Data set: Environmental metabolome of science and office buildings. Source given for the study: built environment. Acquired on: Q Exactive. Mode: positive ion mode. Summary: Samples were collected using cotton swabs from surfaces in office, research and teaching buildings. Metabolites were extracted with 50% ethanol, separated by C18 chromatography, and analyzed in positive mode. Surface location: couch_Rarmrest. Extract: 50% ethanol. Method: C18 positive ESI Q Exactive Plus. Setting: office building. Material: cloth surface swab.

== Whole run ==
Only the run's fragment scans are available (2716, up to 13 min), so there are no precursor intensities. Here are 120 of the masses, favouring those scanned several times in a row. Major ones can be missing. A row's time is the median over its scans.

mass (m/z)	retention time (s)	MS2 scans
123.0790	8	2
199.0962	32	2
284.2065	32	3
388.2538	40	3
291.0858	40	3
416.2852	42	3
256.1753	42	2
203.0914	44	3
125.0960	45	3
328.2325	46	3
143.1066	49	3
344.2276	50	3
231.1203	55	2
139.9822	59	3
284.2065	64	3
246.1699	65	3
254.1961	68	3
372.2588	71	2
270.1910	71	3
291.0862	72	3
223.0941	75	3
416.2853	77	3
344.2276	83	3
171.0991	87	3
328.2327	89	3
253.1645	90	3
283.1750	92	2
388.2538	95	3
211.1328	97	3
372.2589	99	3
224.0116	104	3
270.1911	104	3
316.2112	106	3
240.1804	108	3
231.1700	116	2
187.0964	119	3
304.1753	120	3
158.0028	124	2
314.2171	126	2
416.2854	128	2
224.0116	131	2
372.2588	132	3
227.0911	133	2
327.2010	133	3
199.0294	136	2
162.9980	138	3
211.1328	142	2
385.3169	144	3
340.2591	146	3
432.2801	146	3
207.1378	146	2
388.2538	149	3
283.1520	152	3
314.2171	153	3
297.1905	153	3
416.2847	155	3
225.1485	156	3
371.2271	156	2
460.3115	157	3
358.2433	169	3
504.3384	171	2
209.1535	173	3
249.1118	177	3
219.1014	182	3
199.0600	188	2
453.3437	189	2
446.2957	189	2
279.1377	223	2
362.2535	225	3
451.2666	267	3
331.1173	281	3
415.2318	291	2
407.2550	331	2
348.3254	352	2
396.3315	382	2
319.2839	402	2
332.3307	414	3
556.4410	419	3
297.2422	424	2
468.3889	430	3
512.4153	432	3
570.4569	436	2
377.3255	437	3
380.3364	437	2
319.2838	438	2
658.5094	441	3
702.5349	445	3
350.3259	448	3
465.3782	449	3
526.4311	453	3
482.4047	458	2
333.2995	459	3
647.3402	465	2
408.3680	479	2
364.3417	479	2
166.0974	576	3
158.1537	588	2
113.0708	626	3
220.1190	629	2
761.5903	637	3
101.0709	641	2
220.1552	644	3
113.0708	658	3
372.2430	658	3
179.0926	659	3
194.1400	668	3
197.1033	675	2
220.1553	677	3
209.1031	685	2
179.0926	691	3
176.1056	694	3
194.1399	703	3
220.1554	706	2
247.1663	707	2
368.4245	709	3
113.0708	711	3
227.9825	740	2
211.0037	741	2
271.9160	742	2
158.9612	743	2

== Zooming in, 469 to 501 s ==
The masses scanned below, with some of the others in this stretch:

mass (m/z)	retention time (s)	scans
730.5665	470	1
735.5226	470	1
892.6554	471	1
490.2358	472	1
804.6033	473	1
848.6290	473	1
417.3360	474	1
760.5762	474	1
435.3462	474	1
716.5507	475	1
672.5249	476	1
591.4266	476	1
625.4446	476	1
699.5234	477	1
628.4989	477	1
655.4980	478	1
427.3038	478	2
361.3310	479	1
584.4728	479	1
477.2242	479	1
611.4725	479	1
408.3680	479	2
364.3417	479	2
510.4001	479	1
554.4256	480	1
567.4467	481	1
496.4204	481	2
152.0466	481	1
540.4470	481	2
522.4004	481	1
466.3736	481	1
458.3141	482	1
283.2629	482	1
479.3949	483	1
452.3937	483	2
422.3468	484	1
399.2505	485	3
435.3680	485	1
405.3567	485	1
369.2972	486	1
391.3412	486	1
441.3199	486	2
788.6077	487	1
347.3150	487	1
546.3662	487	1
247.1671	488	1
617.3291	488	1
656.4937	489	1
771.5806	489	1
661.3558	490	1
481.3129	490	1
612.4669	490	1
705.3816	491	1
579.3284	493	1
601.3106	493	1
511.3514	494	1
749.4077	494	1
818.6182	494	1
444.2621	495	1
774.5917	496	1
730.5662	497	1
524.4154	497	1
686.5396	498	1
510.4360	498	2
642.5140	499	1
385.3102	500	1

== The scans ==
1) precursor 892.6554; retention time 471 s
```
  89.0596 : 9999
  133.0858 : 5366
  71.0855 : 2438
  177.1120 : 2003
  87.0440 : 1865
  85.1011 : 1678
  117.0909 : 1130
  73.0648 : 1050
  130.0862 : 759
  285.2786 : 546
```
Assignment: [M+NH4]+ of C44H90O16; a weak lead is CCCCCCCCCCCCCCOCCOCCOCCOCCOCCOCCOCCOCCOCCOCCOCCOCCOCCOCCOCCO or something close to it. Confidence 0.52.
Peaks:
  285.2786 C18H37O2+
  177.1120 C8H17O4+
  133.0858 C6H13O3+
  117.0909 C6H13O2+
  89.0596 C4H9O2+
  87.0440 C4H7O2+
  85.1011 C6H13+
  73.0648 C4H9O+
  71.0855 C5H11+
Candidates for C44H90O16 [M+NH4]+, with the chance of each:
  CCCCCCCCCCCCCCOCCOCCOCCOCCOCCOCCOCCOCCOCCOCCOCCOCCOCCOCCOCCO, p=33%
  not listed, p=67%

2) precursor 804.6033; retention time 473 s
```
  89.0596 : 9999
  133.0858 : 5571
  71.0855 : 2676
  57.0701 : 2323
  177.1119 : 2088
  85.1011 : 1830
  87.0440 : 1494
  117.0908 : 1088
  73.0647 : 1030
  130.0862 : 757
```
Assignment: [M+NH4]+ of C40H82O14; a weak lead is CCCCCCCCCCCCCCOCCOCCOCCOCCOCCOCCOCCOCCOCCOCCOCCOCCOCCO or something close to it. Confidence 0.51. Class: Organooxygen compounds.
Peaks:
  177.1119 C8H17O4+
  133.0858 C6H13O3+
  117.0908 C6H13O2+
  89.0596 C4H9O2+
  87.0440 C4H7O2+
  85.1011 C6H13+
  73.0647 C4H9O+
  71.0855 C5H11+
  57.0701 C4H9+

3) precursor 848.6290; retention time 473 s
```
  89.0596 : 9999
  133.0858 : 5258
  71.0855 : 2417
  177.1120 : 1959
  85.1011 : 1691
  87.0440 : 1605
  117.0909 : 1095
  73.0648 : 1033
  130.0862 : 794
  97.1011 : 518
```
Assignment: Ion C42H90NO15+, likely [M+NH4]+ of C42H86O15; structure open. Confidence 0.95. Class: Organooxygen compounds.
Peaks:
  177.1120 C8H17O4+
  133.0858 C6H13O3+
  117.0909 C6H13O2+
  97.1011 C7H13+
  89.0596 C4H9O2+
  87.0440 C4H7O2+
  85.1011 C6H13+
  73.0648 C4H9O+
  71.0855 C5H11+

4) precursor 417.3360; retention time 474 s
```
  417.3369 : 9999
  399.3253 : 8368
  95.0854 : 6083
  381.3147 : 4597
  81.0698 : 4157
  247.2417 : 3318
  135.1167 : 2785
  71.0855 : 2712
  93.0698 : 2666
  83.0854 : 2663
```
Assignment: Level 3: related to the [M+H-H2O]+ ion of cholestan-6-oxo-3,5-diol (LMST01010126), CC(C)CCCC(C)C1CCC2C3CC(=O)C4(O)CC(O)CCC4(C)C3CCC12C, with +O (+15.9949 Da). Ion formula C27H45O3+. The scaffold is a hypothesis.
Peaks:
  417.3369 precursor
  399.3253 C27H43O2+ (loss of H2O)
  381.3147 C27H41O+ (loss of 2 H2O)
  135.1167 C10H15+
  95.0854 C7H11+
  93.0698 C7H9+
  83.0854 C6H11+
  81.0698 C6H9+
  71.0855 C5H11+

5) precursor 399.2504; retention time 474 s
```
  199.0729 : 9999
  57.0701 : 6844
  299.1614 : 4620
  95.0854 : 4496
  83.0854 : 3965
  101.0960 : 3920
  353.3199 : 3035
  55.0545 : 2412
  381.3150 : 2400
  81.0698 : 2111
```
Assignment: [M+H]+ of C18H39O7P; best candidate, uncertain: Tri(butoxyethyl)phosphate, CCCCOCCOP(=O)(OCCOCCCC)OCCOCCCC. Confidence 0.66.
Peaks:
  299.1614 C12H28O6P+ (loss of C6H12O)
  199.0729 C6H16O5P+
  101.0960 C6H13O+
  95.0854 C7H11+
  83.0854 C6H11+
  81.0698 C6H9+
  57.0701 C4H9+
  55.0545 C4H7+
Candidates for C18H39O7P [M+H]+, with the chance of each:
  Tri(butoxyethyl)phosphate, CCCCOCCOP(=O)(OCCOCCCC)OCCOCCCC, p=66%
  tris[2-(2-methylpropoxy)ethyl] phosphate, CC(C)COCCOP(=O)(OCCOCC(C)C)OCCOCC(C)C, p=3%
  tris(2-butan-2-yloxyethyl) phosphate, CCC(C)OCCOP(=O)(OCCOC(C)CC)OCCOC(C)CC, p=3%
  not listed, p=28%

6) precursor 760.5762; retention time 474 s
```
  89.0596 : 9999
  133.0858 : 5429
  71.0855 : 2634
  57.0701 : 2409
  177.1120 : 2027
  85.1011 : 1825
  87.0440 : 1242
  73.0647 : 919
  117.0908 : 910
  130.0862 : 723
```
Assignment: [M+NH4]+ of C38H78O13; a weak lead is CCCCCCCCCCCCCCOCCOCCOCCOCCOCCOCCOCCOCCOCCOCCOCCOCCO or something close to it. Confidence 0.53. Class: Organooxygen compounds.
Peaks:
  177.1120 C8H17O4+
  133.0858 C6H13O3+
  117.0908 C6H13O2+
  89.0596 C4H9O2+
  87.0440 C4H7O2+
  85.1011 C6H13+
  73.0647 C4H9O+
  71.0855 C5H11+
  57.0701 C4H9+

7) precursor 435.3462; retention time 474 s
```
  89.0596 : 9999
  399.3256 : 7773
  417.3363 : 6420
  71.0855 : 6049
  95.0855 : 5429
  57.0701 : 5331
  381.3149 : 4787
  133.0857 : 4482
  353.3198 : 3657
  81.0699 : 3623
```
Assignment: Composition C27H47O4+; not identified further. Confidence 1.00.
Peaks:
  417.3363 C27H45O3+ (loss of H2O)
  399.3256 C27H43O2+ (loss of 2 H2O)
  381.3149 C27H41O+ (loss of 3 H2O)
  353.3198 C26H41+
  95.0855 C7H11+
  81.0699 C6H9+
  71.0855 C5H11+
  57.0701 C4H9+
Candidates for C27H46O4 [M+H]+, with the chance of each:
  cholest-7-en-3beta,5alpha,6alpha,9alpha-tetrol, CC(C)CCCC(C)C1CCC2C3=CC(O)C4(O)CC(O)CCC4(C)C3(O)CCC21C, p=5%
  CC(C)CCCC(C)C1CCC2C3CC(=O)OC4(O)CC(O)CCC4(C)C3CCC12C (in silico), p=4%
  CC(C)CCCC(C)C1CCC2C3OC(=O)CC4C(O)C(O)CCC4(C)C3CCC12C, p=4%
  not listed, p=87%

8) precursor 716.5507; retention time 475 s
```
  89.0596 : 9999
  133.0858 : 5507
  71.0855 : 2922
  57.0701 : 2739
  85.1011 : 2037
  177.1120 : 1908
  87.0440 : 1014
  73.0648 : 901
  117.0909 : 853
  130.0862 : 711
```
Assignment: [M+NH4]+ of C36H74O12; a weak lead is CCCCCCCCCCCCCCOCCOCCOCCOCCOCCOCCOCCOCCOCCOCCOCCO or something close to it. Confidence 0.56. Class: Organooxygen compounds.
Peaks:
  177.1120 C8H17O4+
  133.0858 C6H13O3+
  117.0909 C6H13O2+
  89.0596 C4H9O2+
  87.0440 C4H7O2+
  85.1011 C6H13+
  73.0648 C4H9O+
  71.0855 C5H11+
  57.0701 C4H9+

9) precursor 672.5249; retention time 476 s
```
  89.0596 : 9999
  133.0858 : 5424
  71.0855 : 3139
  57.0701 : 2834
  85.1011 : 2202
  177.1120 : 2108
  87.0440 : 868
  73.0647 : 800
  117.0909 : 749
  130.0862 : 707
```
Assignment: [M+NH4]+ of C34H70O11; a weak lead is CCCCCCCCCCCCCCOCCOCCOCCOCCOCCOCCOCCOCCOCCOCCO or something close to it. Confidence 0.59.
Peaks:
  177.1120 C8H17O4+
  133.0858 C6H13O3+
  117.0909 C6H13O2+
  89.0596 C4H9O2+
  87.0440 C4H7O2+
  85.1011 C6H13+
  73.0647 C4H9O+
  71.0855 C5H11+
  57.0701 C4H9+

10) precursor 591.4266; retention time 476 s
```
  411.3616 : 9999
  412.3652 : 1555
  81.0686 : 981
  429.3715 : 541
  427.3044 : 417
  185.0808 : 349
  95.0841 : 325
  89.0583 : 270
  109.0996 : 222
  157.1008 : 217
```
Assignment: Ion C35H59O7+, likely [M+H]+ of C35H58O7; structure open. A better scan would help confirm this. Confidence 0.77.
Peaks:
  429.3715 C29H49O2+ (loss of C6H10O5)
  427.3044 C24H43O6+ (loss of C11H16O)
  411.3616 C29H47O+ (loss of C6H12O6)
Candidates for C35H58O7 [M+H]+, with the chance of each:
  CCC(CCC(C)C1CCC2C3C(=O)C=C4CC(OC5OC(CO)C(O)C(O)C5O)CCC4(C)C3CCC12C)C(C)C, p=35%
  not listed, p=65%

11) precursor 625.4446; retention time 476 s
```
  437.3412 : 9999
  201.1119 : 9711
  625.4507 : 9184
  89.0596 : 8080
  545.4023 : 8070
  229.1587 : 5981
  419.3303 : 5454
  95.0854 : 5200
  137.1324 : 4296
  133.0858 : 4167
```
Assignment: Low-mass fragments fit 137.1324 C10H17+, 133.0858 C6H13O3+, 95.0854 C7H11+, 89.0596 C4H9O2+. Possible markers: 133.0858 (polyethylene glycol unit), 89.0596 (polyethylene glycol unit).

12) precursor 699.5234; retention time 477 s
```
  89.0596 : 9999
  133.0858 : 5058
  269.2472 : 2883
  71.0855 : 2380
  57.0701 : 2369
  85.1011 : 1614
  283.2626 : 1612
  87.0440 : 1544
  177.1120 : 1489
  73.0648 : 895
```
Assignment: Comes out with scan 8, and together they fit one molecule, C36H74O12, as [M+NH4]+ there and [M+H]+ here. [M+H]+ of C36H74O12; a weak lead is CCCCCCCCCCCCCCOCCOCCOCCOCCOCCOCCOCCOCCOCCOCCOCCO or something close to it. Confidence 0.52.
Peaks:
  283.2626 C18H35O2+
  269.2472 C17H33O2+
  177.1120 C8H17O4+
  133.0858 C6H13O3+
  89.0596 C4H9O2+
  87.0440 C4H7O2+
  85.1011 C6H13+
  73.0648 C4H9O+
  71.0855 C5H11+
  57.0701 C4H9+

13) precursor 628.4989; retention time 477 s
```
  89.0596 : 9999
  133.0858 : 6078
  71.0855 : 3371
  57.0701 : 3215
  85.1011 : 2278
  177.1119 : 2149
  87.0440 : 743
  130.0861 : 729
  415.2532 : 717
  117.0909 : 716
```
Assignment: Composition C32H70NO10+; not identified further. Confidence 0.99. Class: Organooxygen compounds.
Peaks:
  415.2532 C18H39O10+
  177.1119 C8H17O4+
  133.0858 C6H13O3+
  117.0909 C6H13O2+
  89.0596 C4H9O2+
  87.0440 C4H7O2+
  85.1011 C6H13+
  71.0855 C5H11+
  57.0701 C4H9+

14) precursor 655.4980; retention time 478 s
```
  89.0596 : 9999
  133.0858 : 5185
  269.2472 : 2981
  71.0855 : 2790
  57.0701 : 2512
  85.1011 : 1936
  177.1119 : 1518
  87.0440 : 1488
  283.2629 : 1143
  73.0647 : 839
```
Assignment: Elutes with scan 9, and the two masses fit one molecule, C34H70O11, as [M+NH4]+ there and [M+H]+ here. [M+H]+ of C34H70O11; a weak lead is CCCCCCCCCCCCCCOCCOCCOCCOCCOCCOCCOCCOCCOCCOCCO or something close to it. Confidence 0.66. Class: Organooxygen compounds.
Peaks:
  283.2629 C18H35O2+
  269.2472 C17H33O2+
  177.1119 C8H17O4+
  133.0858 C6H13O3+
  89.0596 C4H9O2+
  87.0440 C4H7O2+
  85.1011 C6H13+
  73.0647 C4H9O+
  71.0855 C5H11+
  57.0701 C4H9+

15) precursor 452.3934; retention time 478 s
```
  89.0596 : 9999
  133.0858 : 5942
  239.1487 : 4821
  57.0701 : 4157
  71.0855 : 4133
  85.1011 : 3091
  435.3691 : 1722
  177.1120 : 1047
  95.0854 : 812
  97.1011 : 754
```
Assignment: [M+NH4]+ of C24H50O6; a weak lead is CCCCCCCCCCCCCCOCCOCCOCCOCCOCCO or something close to it. Confidence 0.54. Class: Organooxygen compounds.
Peaks:
  435.3691 C24H51O6+ (loss of NH3)
  239.1487 C10H23O6+
  97.1011 C7H13+
  95.0854 C7H11+
  85.1011 C6H13+
  71.0855 C5H11+
  57.0701 C4H9+

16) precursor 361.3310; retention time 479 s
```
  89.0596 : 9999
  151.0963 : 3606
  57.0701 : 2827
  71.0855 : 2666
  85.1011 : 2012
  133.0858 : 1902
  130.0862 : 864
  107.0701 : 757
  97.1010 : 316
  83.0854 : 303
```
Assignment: Composition C21H45O4+; not identified further. Confidence 0.99. Class: Organooxygen compounds.
Peaks:
  151.0963 C6H15O4+
  107.0701 C4H11O3+
  85.1011 C6H13+
  71.0855 C5H11+
  57.0701 C4H9+

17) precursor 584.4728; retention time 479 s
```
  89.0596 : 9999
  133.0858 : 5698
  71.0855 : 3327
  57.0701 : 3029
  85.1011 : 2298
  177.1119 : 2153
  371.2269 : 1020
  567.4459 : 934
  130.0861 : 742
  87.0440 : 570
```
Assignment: Composition C30H66NO9+; not identified further. Confidence 0.99. Class: Organooxygen compounds.
Peaks:
  567.4459 C30H63O9+ (loss of NH3)
  371.2269 C16H35O9+
  177.1119 C8H17O4+
  133.0858 C6H13O3+
  89.0596 C4H9O2+
  87.0440 C4H7O2+
  85.1011 C6H13+
  71.0855 C5H11+
  57.0701 C4H9+

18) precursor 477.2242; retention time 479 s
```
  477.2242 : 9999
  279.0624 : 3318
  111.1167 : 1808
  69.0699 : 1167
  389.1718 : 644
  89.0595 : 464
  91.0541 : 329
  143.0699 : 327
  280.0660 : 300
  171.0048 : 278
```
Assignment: Ion C27H34NaO6+, likely [M+Na]+ of C27H34O6; structure open. Confidence 0.94. Class: Benzene and substituted derivatives.
Peaks:
  477.2242 precursor
  389.1718 C23H26NaO4+ (loss of C4H8O2)
  279.0624 C15H12NaO4+ (loss of C12H22O2)
  143.0699 C7H11O3+
  111.1167 C8H15+
  91.0541 C7H7+
  69.0699 C5H9+
Candidates for C27H34O6 [M+Na]+, with the chance of each:
  CC(C)C(=O)OCC(C)(C)C(OC(=O)c1ccccc1C(=O)OCc1ccccc1)C(C)C, p=52%
  CCCC(=O)OCC(C)(C)C(OC(=O)c1ccccc1C(=O)OCc1ccccc1)C(C)C, p=6%
  not listed, p=42%

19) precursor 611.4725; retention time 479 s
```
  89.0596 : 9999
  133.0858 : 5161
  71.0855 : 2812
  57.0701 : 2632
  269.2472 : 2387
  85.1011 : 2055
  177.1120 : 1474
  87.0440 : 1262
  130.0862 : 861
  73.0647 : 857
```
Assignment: [M+H]+ of C32H66O10; a weak lead is CCCCCCCCCCCCCCOCCOCCOCCOCCOCCOCCOCCOCCOCCO or something close to it. Confidence 0.54.
Peaks:
  269.2472 C17H33O2+
  177.1120 C8H17O4+
  133.0858 C6H13O3+
  89.0596 C4H9O2+
  87.0440 C4H7O2+
  85.1011 C6H13+
  73.0647 C4H9O+
  71.0855 C5H11+
  57.0701 C4H9+

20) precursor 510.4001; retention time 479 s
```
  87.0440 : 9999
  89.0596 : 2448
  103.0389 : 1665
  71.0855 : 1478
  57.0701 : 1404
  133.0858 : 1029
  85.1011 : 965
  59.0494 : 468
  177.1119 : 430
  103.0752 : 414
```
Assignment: Ion C26H56NO8+, likely [M+NH4]+ of C26H52O8; structure open. Confidence 0.73.
Peaks:
  177.1119 C8H17O4+
  133.0858 C6H13O3+
  103.0752 C5H11O2+
  103.0389 C4H7O3+
  89.0596 C4H9O2+
  87.0440 C4H7O2+
  85.1011 C6H13+
  71.0855 C5H11+
  59.0494 C3H7O+
  57.0701 C4H9+
Candidates for C26H52O8 [M+NH4]+, with the chance of each:
  CCCCCCCCCCCCCCOCCOCCOCCOCCOCCOCC(=O)O, p=26%
  not listed, p=74%

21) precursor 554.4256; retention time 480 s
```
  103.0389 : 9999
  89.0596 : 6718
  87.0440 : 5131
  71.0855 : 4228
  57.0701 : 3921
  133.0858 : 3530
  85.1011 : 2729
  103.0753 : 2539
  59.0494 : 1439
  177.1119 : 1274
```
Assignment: Composition C28H60NO9+; not identified further. Confidence 1.00. Class: Carboxylic acids and derivatives.
Peaks:
  177.1119 C8H17O4+
  133.0858 C6H13O3+
  103.0753 C5H11O2+
  103.0389 C4H7O3+
  89.0596 C4H9O2+
  87.0440 C4H7O2+
  85.1011 C6H13+
  71.0855 C5H11+
  59.0494 C3H7O+
  57.0701 C4H9+

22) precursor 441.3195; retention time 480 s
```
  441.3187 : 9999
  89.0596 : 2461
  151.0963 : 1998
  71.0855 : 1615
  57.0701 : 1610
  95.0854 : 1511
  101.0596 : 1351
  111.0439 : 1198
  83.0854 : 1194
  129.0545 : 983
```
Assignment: Ion formula probably C25H45O6+. Possibly formed in the source. Confidence 0.65.
Peaks:
  441.3187 precursor
  151.0963 C6H15O4+
  129.0545 C6H9O3+
  111.0439 C6H7O2+
  101.0596 C5H9O2+
  95.0854 C7H11+
  83.0854 C6H11+
  71.0855 C5H11+
  57.0701 C4H9+

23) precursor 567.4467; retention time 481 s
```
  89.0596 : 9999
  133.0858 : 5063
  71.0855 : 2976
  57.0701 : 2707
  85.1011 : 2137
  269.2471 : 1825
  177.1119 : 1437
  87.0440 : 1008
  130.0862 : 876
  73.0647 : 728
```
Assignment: [M+H]+ of C30H62O9; a weak lead is CCCCCCCCCCCCCCOCCOCCOCCOCCOCCOCCOCCOCCO or something close to it. Confidence 0.50.
Peaks:
  269.2471 C17H33O2+
  177.1119 C8H17O4+
  133.0858 C6H13O3+
  89.0596 C4H9O2+
  87.0440 C4H7O2+
  85.1011 C6H13+
  73.0647 C4H9O+
  71.0855 C5H11+
  57.0701 C4H9+

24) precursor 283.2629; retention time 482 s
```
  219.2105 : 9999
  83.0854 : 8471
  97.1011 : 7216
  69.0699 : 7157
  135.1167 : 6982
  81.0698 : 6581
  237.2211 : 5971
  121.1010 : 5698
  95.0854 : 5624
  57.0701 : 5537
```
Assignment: C18H34O2, [M+H]+: FA 18:1 or an isomer (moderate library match). Double-bond position and branching are not determined. Class: fatty acid.
Peaks:
  219.2105 C16H27+
  135.1167 C10H15+
  121.1010 C9H13+
  97.1011 C7H13+ (loss of C11H22O2)
  95.0854 C7H11+ (loss of C11H24O2)
  83.0854 C6H11+
  81.0698 C6H9+
  69.0699 C5H9+
  57.0701 C4H9+

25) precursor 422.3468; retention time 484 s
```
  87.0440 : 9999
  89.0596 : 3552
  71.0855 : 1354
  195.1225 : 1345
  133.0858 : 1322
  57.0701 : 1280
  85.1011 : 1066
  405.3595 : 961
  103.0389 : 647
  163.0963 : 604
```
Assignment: Ion C22H48NO6+, likely [M+NH4]+ of C22H44O6; structure open. Confidence 0.91.
Peaks:
  195.1225 C8H19O5+
  163.0963 C7H15O4+
  103.0389 C4H7O3+
  87.0440 C4H7O2+
  85.1011 C6H13+
  71.0855 C5H11+
  57.0701 C4H9+

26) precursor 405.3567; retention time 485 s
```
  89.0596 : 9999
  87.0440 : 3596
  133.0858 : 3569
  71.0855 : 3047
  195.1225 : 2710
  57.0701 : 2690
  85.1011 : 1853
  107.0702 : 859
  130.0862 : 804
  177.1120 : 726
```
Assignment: Ion C23H49O5+, likely [M+H]+ of C23H48O5; structure open. Confidence 0.99. Class: Organooxygen compounds.
Peaks:
  195.1225 C8H19O5+
  107.0702 C4H11O3+
  87.0440 C4H7O2+
  85.1011 C6H13+
  71.0855 C5H11+
  57.0701 C4H9+

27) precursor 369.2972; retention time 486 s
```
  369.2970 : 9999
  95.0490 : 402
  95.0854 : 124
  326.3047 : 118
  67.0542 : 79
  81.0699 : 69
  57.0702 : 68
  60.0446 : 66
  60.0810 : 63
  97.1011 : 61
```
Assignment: [M+Na]+ of C20H42O4; a weak lead is 2-[2-(2-tetradecoxyethoxy)ethoxy]ethanol, CCCCCCCCCCCCCCOCCOCCOCCO or something close to it. Confidence 0.55. Class: Organooxygen compounds. This ion alone may not settle the call.
Peaks:
  369.2970 precursor
  97.1011 C7H13+
  95.0854 C7H11+
  95.0490 C6H7O+
  81.0699 C6H9+
  67.0542 C5H7+
  57.0702 C4H9+

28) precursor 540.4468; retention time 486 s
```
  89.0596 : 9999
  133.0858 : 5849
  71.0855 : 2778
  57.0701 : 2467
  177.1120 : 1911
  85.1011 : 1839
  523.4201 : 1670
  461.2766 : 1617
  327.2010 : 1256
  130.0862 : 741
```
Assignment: Ion C28H62NO8+, likely [M+NH4]+ of C28H58O8; structure open. Confidence 0.97. Class: Organooxygen compounds.
Peaks:
  523.4201 C28H59O8+ (loss of NH3)
  327.2010 C14H31O8+
  85.1011 C6H13+
  71.0855 C5H11+
  57.0701 C4H9+
Candidates for C28H58O8 [M+NH4]+, with the chance of each:
  CCCCCCCCCCCCCCOCCOCCOCCOCCOCCOCCOCCO, p=48%
  not listed, p=52%

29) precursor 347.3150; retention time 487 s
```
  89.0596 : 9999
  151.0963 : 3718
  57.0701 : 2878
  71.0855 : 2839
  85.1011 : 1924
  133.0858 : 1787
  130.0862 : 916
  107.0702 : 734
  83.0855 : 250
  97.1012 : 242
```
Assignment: Elutes with scan 27, and the two masses fit one molecule, C20H42O4, as [M+Na]+ there and [M+H]+ here. That would make the ion C20H43O4+.
Peaks:
  151.0963 C6H15O4+ (loss of C14H28)
  107.0702 C4H11O3+
  85.1011 C6H13+
  71.0855 C5H11+
  57.0701 C4H9+

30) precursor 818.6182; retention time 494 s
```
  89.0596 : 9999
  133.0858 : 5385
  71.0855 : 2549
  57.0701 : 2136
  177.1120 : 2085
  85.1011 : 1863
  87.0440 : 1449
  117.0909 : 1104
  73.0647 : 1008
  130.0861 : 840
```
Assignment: [M+NH4]+ of C41H84O14; a weak lead is CCCCCCCCCCCCCCCOCCOCCOCCOCCOCCOCCOCCOCCOCCOCCOCCOCCOCCO or something close to it. Confidence 0.51. Class: Organooxygen compounds.
Peaks:
  177.1120 C8H17O4+
  133.0858 C6H13O3+
  117.0909 C6H13O2+
  89.0596 C4H9O2+
  87.0440 C4H7O2+
  85.1011 C6H13+
  73.0647 C4H9O+
  71.0855 C5H11+
  57.0701 C4H9+

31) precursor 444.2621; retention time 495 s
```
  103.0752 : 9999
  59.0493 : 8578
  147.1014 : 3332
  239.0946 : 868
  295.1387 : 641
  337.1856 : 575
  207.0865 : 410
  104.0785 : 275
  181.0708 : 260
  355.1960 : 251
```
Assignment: Low-mass fragments fit 147.1014 C7H15O3+, 103.0752 C5H11O2+, 59.0493 C3H7O+. Formula candidates: C19H42NO8S+, score 0.24.

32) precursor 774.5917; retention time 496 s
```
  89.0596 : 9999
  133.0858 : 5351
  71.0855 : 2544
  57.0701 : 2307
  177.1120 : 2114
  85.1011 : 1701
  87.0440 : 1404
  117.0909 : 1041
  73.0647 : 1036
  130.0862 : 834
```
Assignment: Ion C39H84NO13+, likely [M+NH4]+ of C39H80O13; structure open. Confidence 0.96.
Peaks:
  177.1120 C8H17O4+
  133.0858 C6H13O3+
  117.0909 C6H13O2+
  89.0596 C4H9O2+
  87.0440 C4H7O2+
  85.1011 C6H13+
  73.0647 C4H9O+
  71.0855 C5H11+
  57.0701 C4H9+
Candidates for C39H80O13 [M+NH4]+, with the chance of each:
  CCCCCCCCCCCCCCCOCCOCCOCCOCCOCCOCCOCCOCCOCCOCCOCCOCCO, p=49%
  not listed, p=51%

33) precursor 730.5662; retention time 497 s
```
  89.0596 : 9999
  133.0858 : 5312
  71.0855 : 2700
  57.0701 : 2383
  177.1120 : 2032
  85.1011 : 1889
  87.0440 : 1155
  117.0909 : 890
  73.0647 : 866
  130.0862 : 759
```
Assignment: Ion formula probably C37H80NO12+. Confidence 0.58.
Peaks:
  177.1120 C8H17O4+
  133.0858 C6H13O3+
  117.0909 C6H13O2+
  89.0596 C4H9O2+
  87.0440 C4H7O2+
  85.1011 C6H13+
  73.0647 C4H9O+
  71.0855 C5H11+
  57.0701 C4H9+
Candidates for C37H76O12 [M+NH4]+, with the chance of each:
  CCCCCCCCCCCCCCCOCCOCCOCCOCCOCCOCCOCCOCCOCCOCCOCCO, p=50%
  not listed, p=50%

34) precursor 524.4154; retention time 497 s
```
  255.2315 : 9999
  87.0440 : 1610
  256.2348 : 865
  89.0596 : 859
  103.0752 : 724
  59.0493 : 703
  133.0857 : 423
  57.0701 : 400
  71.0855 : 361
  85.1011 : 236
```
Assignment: Ion C27H58NO8+, likely [M+NH4]+ of C27H54O8; structure open. A better scan would help confirm this. Confidence 0.86.
Peaks:
  255.2315 C16H31O2+
  103.0752 C5H11O2+
  87.0440 C4H7O2+
  59.0493 C3H7O+

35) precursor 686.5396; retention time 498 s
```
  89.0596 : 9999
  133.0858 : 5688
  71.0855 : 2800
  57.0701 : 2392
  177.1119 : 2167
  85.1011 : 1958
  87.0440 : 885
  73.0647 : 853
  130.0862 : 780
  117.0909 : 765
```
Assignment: [M+NH4]+ of C35H72O11; a weak lead is CCCCCCCCCCCCCCCOCCOCCOCCOCCOCCOCCOCCOCCOCCOCCO or something close to it. Confidence 0.52. Class: Organooxygen compounds.
Peaks:
  177.1119 C8H17O4+
  133.0858 C6H13O3+
  117.0909 C6H13O2+
  89.0596 C4H9O2+
  87.0440 C4H7O2+
  85.1011 C6H13+
  73.0647 C4H9O+
  71.0855 C5H11+
  57.0701 C4H9+
Candidates for C35H72O11 [M+NH4]+, with the chance of each:
  CCCCCCCCCCCCCCCOCCOCCOCCOCCOCCOCCOCCOCCOCCOCCO, p=40%
  not listed, p=60%

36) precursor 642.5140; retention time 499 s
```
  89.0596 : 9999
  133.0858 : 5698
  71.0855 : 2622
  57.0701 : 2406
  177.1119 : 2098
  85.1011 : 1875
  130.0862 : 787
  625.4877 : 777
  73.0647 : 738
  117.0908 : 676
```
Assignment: Composition C33H72NO10+; not identified further. Confidence 0.99. Class: Organooxygen compounds.
Peaks:
  625.4877 C33H69O10+ (loss of NH3)
  177.1119 C8H17O4+
  133.0858 C6H13O3+
  117.0908 C6H13O2+
  89.0596 C4H9O2+
  85.1011 C6H13+
  73.0647 C4H9O+
  71.0855 C5H11+
  57.0701 C4H9+

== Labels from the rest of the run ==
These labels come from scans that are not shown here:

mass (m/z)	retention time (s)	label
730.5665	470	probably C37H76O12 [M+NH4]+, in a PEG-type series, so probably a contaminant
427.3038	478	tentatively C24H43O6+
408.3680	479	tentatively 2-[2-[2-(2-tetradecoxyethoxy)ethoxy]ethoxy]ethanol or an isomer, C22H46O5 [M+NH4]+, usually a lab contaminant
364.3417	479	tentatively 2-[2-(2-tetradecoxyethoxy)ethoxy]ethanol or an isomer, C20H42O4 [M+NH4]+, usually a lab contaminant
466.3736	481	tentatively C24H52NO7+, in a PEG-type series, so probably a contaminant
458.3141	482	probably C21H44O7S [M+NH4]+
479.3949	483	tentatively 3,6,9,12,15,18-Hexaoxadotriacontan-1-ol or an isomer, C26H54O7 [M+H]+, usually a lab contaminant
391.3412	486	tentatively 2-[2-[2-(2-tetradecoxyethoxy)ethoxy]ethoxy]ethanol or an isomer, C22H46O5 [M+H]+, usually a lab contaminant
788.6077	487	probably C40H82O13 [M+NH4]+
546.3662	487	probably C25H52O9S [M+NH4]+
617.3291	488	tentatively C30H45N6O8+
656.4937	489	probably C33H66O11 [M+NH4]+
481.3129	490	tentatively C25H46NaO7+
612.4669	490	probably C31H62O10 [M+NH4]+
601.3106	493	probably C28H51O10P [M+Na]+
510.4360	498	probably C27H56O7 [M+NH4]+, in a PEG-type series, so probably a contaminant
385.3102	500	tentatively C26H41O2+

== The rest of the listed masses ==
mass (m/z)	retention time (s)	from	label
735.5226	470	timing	probably [M+Na]+ of the molecule that gives 730.5665 (C37H76O12), in a PEG-type series, so probably a contaminant
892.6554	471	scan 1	tentatively CCCCCCCCCCCCCCOCCOCCOCCOCCOCCOCCOCCOCCOCCOCCOCCOCCOCCOCCOCCO or an isomer, C44H90O16 [M+NH4]+, usually a lab contaminant
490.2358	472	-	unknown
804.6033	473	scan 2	tentatively CCCCCCCCCCCCCCOCCOCCOCCOCCOCCOCCOCCOCCOCCOCCOCCOCCOCCO or an isomer, C40H82O14 [M+NH4]+, usually a lab contaminant
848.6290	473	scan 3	probably C42H86O15 [M+NH4]+, in a PEG-type series, so probably a contaminant
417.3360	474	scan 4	C27H45O3+
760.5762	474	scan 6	tentatively CCCCCCCCCCCCCCOCCOCCOCCOCCOCCOCCOCCOCCOCCOCCOCCOCCO or an isomer, C38H78O13 [M+NH4]+, usually a lab contaminant
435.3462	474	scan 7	C27H47O4+
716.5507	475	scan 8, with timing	probably [M+NH4]+ of the molecule that gives 699.5234 (C36H74O12), usually a lab contaminant
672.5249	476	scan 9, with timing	probably [M+NH4]+ of the molecule that gives 655.4980 (C34H70O11), usually a lab contaminant
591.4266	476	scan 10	probably C35H58O7 [M+H]+
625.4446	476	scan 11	unknown
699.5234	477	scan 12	tentatively CCCCCCCCCCCCCCOCCOCCOCCOCCOCCOCCOCCOCCOCCOCCOCCO or an isomer, C36H74O12 [M+H]+, usually a lab contaminant
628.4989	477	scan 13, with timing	probably [M+NH4]+ of the molecule that gives 611.4725 (tentatively CCCCCCCCCCCCCCOCCOCCOCCOCCOCCOCCOCCOCCOCCO or an isomer), usually a lab contaminant
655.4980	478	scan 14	tentatively CCCCCCCCCCCCCCOCCOCCOCCOCCOCCOCCOCCOCCOCCOCCO or an isomer, C34H70O11 [M+H]+, usually a lab contaminant
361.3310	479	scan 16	C21H45O4+
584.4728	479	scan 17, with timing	probably [M+NH4]+ of the molecule that gives 567.4467 (tentatively CCCCCCCCCCCCCCOCCOCCOCCOCCOCCOCCOCCOCCO or an isomer), usually a lab contaminant
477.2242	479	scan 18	probably C27H34O6 [M+Na]+
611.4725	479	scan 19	tentatively CCCCCCCCCCCCCCOCCOCCOCCOCCOCCOCCOCCOCCOCCO or an isomer, C32H66O10 [M+H]+, usually a lab contaminant
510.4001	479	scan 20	probably C26H52O8 [M+NH4]+, in a PEG-type series, so probably a contaminant
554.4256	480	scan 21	C28H60NO9+, in a PEG-type series, so probably a contaminant
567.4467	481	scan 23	tentatively CCCCCCCCCCCCCCOCCOCCOCCOCCOCCOCCOCCOCCO or an isomer, C30H62O9 [M+H]+, usually a lab contaminant
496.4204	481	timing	probably [M+NH4]+ of the molecule that gives 479.3949 (tentatively 3,6,9,12,15,18-Hexaoxadotriacontan-1-ol or an isomer), usually a lab contaminant
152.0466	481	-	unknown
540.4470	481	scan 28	probably C28H58O8 [M+NH4]+, in a PEG-type series, so probably a contaminant
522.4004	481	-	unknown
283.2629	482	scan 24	tentatively FA 18:1 or an isomer, C18H34O2 [M+H]+
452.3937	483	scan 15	tentatively CCCCCCCCCCCCCCOCCOCCOCCOCCOCCO or an isomer, C24H50O6 [M+NH4]+, usually a lab contaminant
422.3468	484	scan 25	probably C22H44O6 [M+NH4]+, in a PEG-type series, so probably a contaminant
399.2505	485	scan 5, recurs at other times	tentatively Tri(butoxyethyl)phosphate, C18H39O7P [M+H]+, usually a lab contaminant (perhaps background, or a peak's tail)
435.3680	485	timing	probably [M+H]+ of the molecule that gives 452.3937 (tentatively CCCCCCCCCCCCCCOCCOCCOCCOCCOCCO or an isomer), usually a lab contaminant
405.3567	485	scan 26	probably C23H48O5 [M+H]+
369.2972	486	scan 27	tentatively 2-[2-(2-tetradecoxyethoxy)ethoxy]ethanol or an isomer, C20H42O4 [M+Na]+, usually a lab contaminant
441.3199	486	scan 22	tentatively C25H45O6+
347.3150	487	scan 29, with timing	probably [M+H]+ of the molecule that gives 369.2972 (tentatively 2-[2-(2-tetradecoxyethoxy)ethoxy]ethanol or an isomer), usually a lab contaminant
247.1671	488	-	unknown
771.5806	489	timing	probably [M+H]+ of the molecule that gives 788.6077 (C40H82O13)
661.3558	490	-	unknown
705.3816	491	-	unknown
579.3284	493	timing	probably [M+H]+ of the molecule that gives 601.3106 (C28H51O10P)
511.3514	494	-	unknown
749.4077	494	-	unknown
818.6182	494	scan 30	tentatively CCCCCCCCCCCCCCCOCCOCCOCCOCCOCCOCCOCCOCCOCCOCCOCCOCCOCCO or an isomer, C41H84O14 [M+NH4]+, usually a lab contaminant
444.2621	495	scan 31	unknown
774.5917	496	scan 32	probably C39H80O13 [M+NH4]+, in a PEG-type series, so probably a contaminant
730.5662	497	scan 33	tentatively C37H80NO12+, in a PEG-type series, so probably a contaminant
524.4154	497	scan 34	probably C27H54O8 [M+NH4]+
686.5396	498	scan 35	tentatively CCCCCCCCCCCCCCCOCCOCCOCCOCCOCCOCCOCCOCCOCCOCCO or an isomer, C35H72O11 [M+NH4]+, usually a lab contaminant
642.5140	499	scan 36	C33H72NO10+, in a PEG-type series, so probably a contaminant

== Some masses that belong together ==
- At 470 s, 2 masses probably come from one molecule, C37H76O12, in a PEG-type series, so probably a contaminant: 730.5665 [M+NH4]+ and 735.5226 [M+Na]+.
- At 477 s, 2 masses probably come from one molecule, tentatively CCCCCCCCCCCCCCOCCOCCOCCOCCOCCOCCOCCOCCOCCOCCOCCO or an isomer (C36H74O12), usually a lab contaminant: 699.5234 [M+H]+ and 716.5507 [M+NH4]+.
- At 478 s, 2 masses probably come from one molecule, tentatively CCCCCCCCCCCCCCOCCOCCOCCOCCOCCOCCOCCOCCOCCOCCO or an isomer (C34H70O11), usually a lab contaminant: 655.4980 [M+H]+ and 672.5249 [M+NH4]+.
- At 479 s, 2 masses probably come from one molecule, tentatively CCCCCCCCCCCCCCOCCOCCOCCOCCOCCOCCOCCOCCOCCO or an isomer (C32H66O10), usually a lab contaminant: 611.4725 [M+H]+ and 628.4989 [M+NH4]+.
- At 481 s, 2 masses probably come from one molecule, tentatively CCCCCCCCCCCCCCOCCOCCOCCOCCOCCOCCOCCOCCO or an isomer (C30H62O9), usually a lab contaminant: 567.4467 [M+H]+ and 584.4728 [M+NH4]+.
- At 483 s, 2 masses probably come from one molecule, tentatively 3,6,9,12,15,18-Hexaoxadotriacontan-1-ol or an isomer (C26H54O7), usually a lab contaminant: 479.3949 [M+H]+ and 496.4204 [M+NH4]+.
- At 483 s, 2 masses probably come from one molecule, tentatively CCCCCCCCCCCCCCOCCOCCOCCOCCOCCO or an isomer (C24H50O6), usually a lab contaminant: 452.3937 [M+NH4]+ and 435.3680 [M+H]+.
- At 486 s, 2 masses probably come from one molecule, tentatively 2-[2-(2-tetradecoxyethoxy)ethoxy]ethanol or an isomer (C20H42O4), usually a lab contaminant: 369.2972 [M+Na]+ and 347.3150 [M+H]+.
- At 487 s, 2 masses probably come from one molecule, C40H82O13: 788.6077 [M+NH4]+ and 771.5806 [M+H]+.
- At 493 s, 2 masses probably come from one molecule, C28H51O10P: 601.3106 [M+Na]+ and 579.3284 [M+H]+.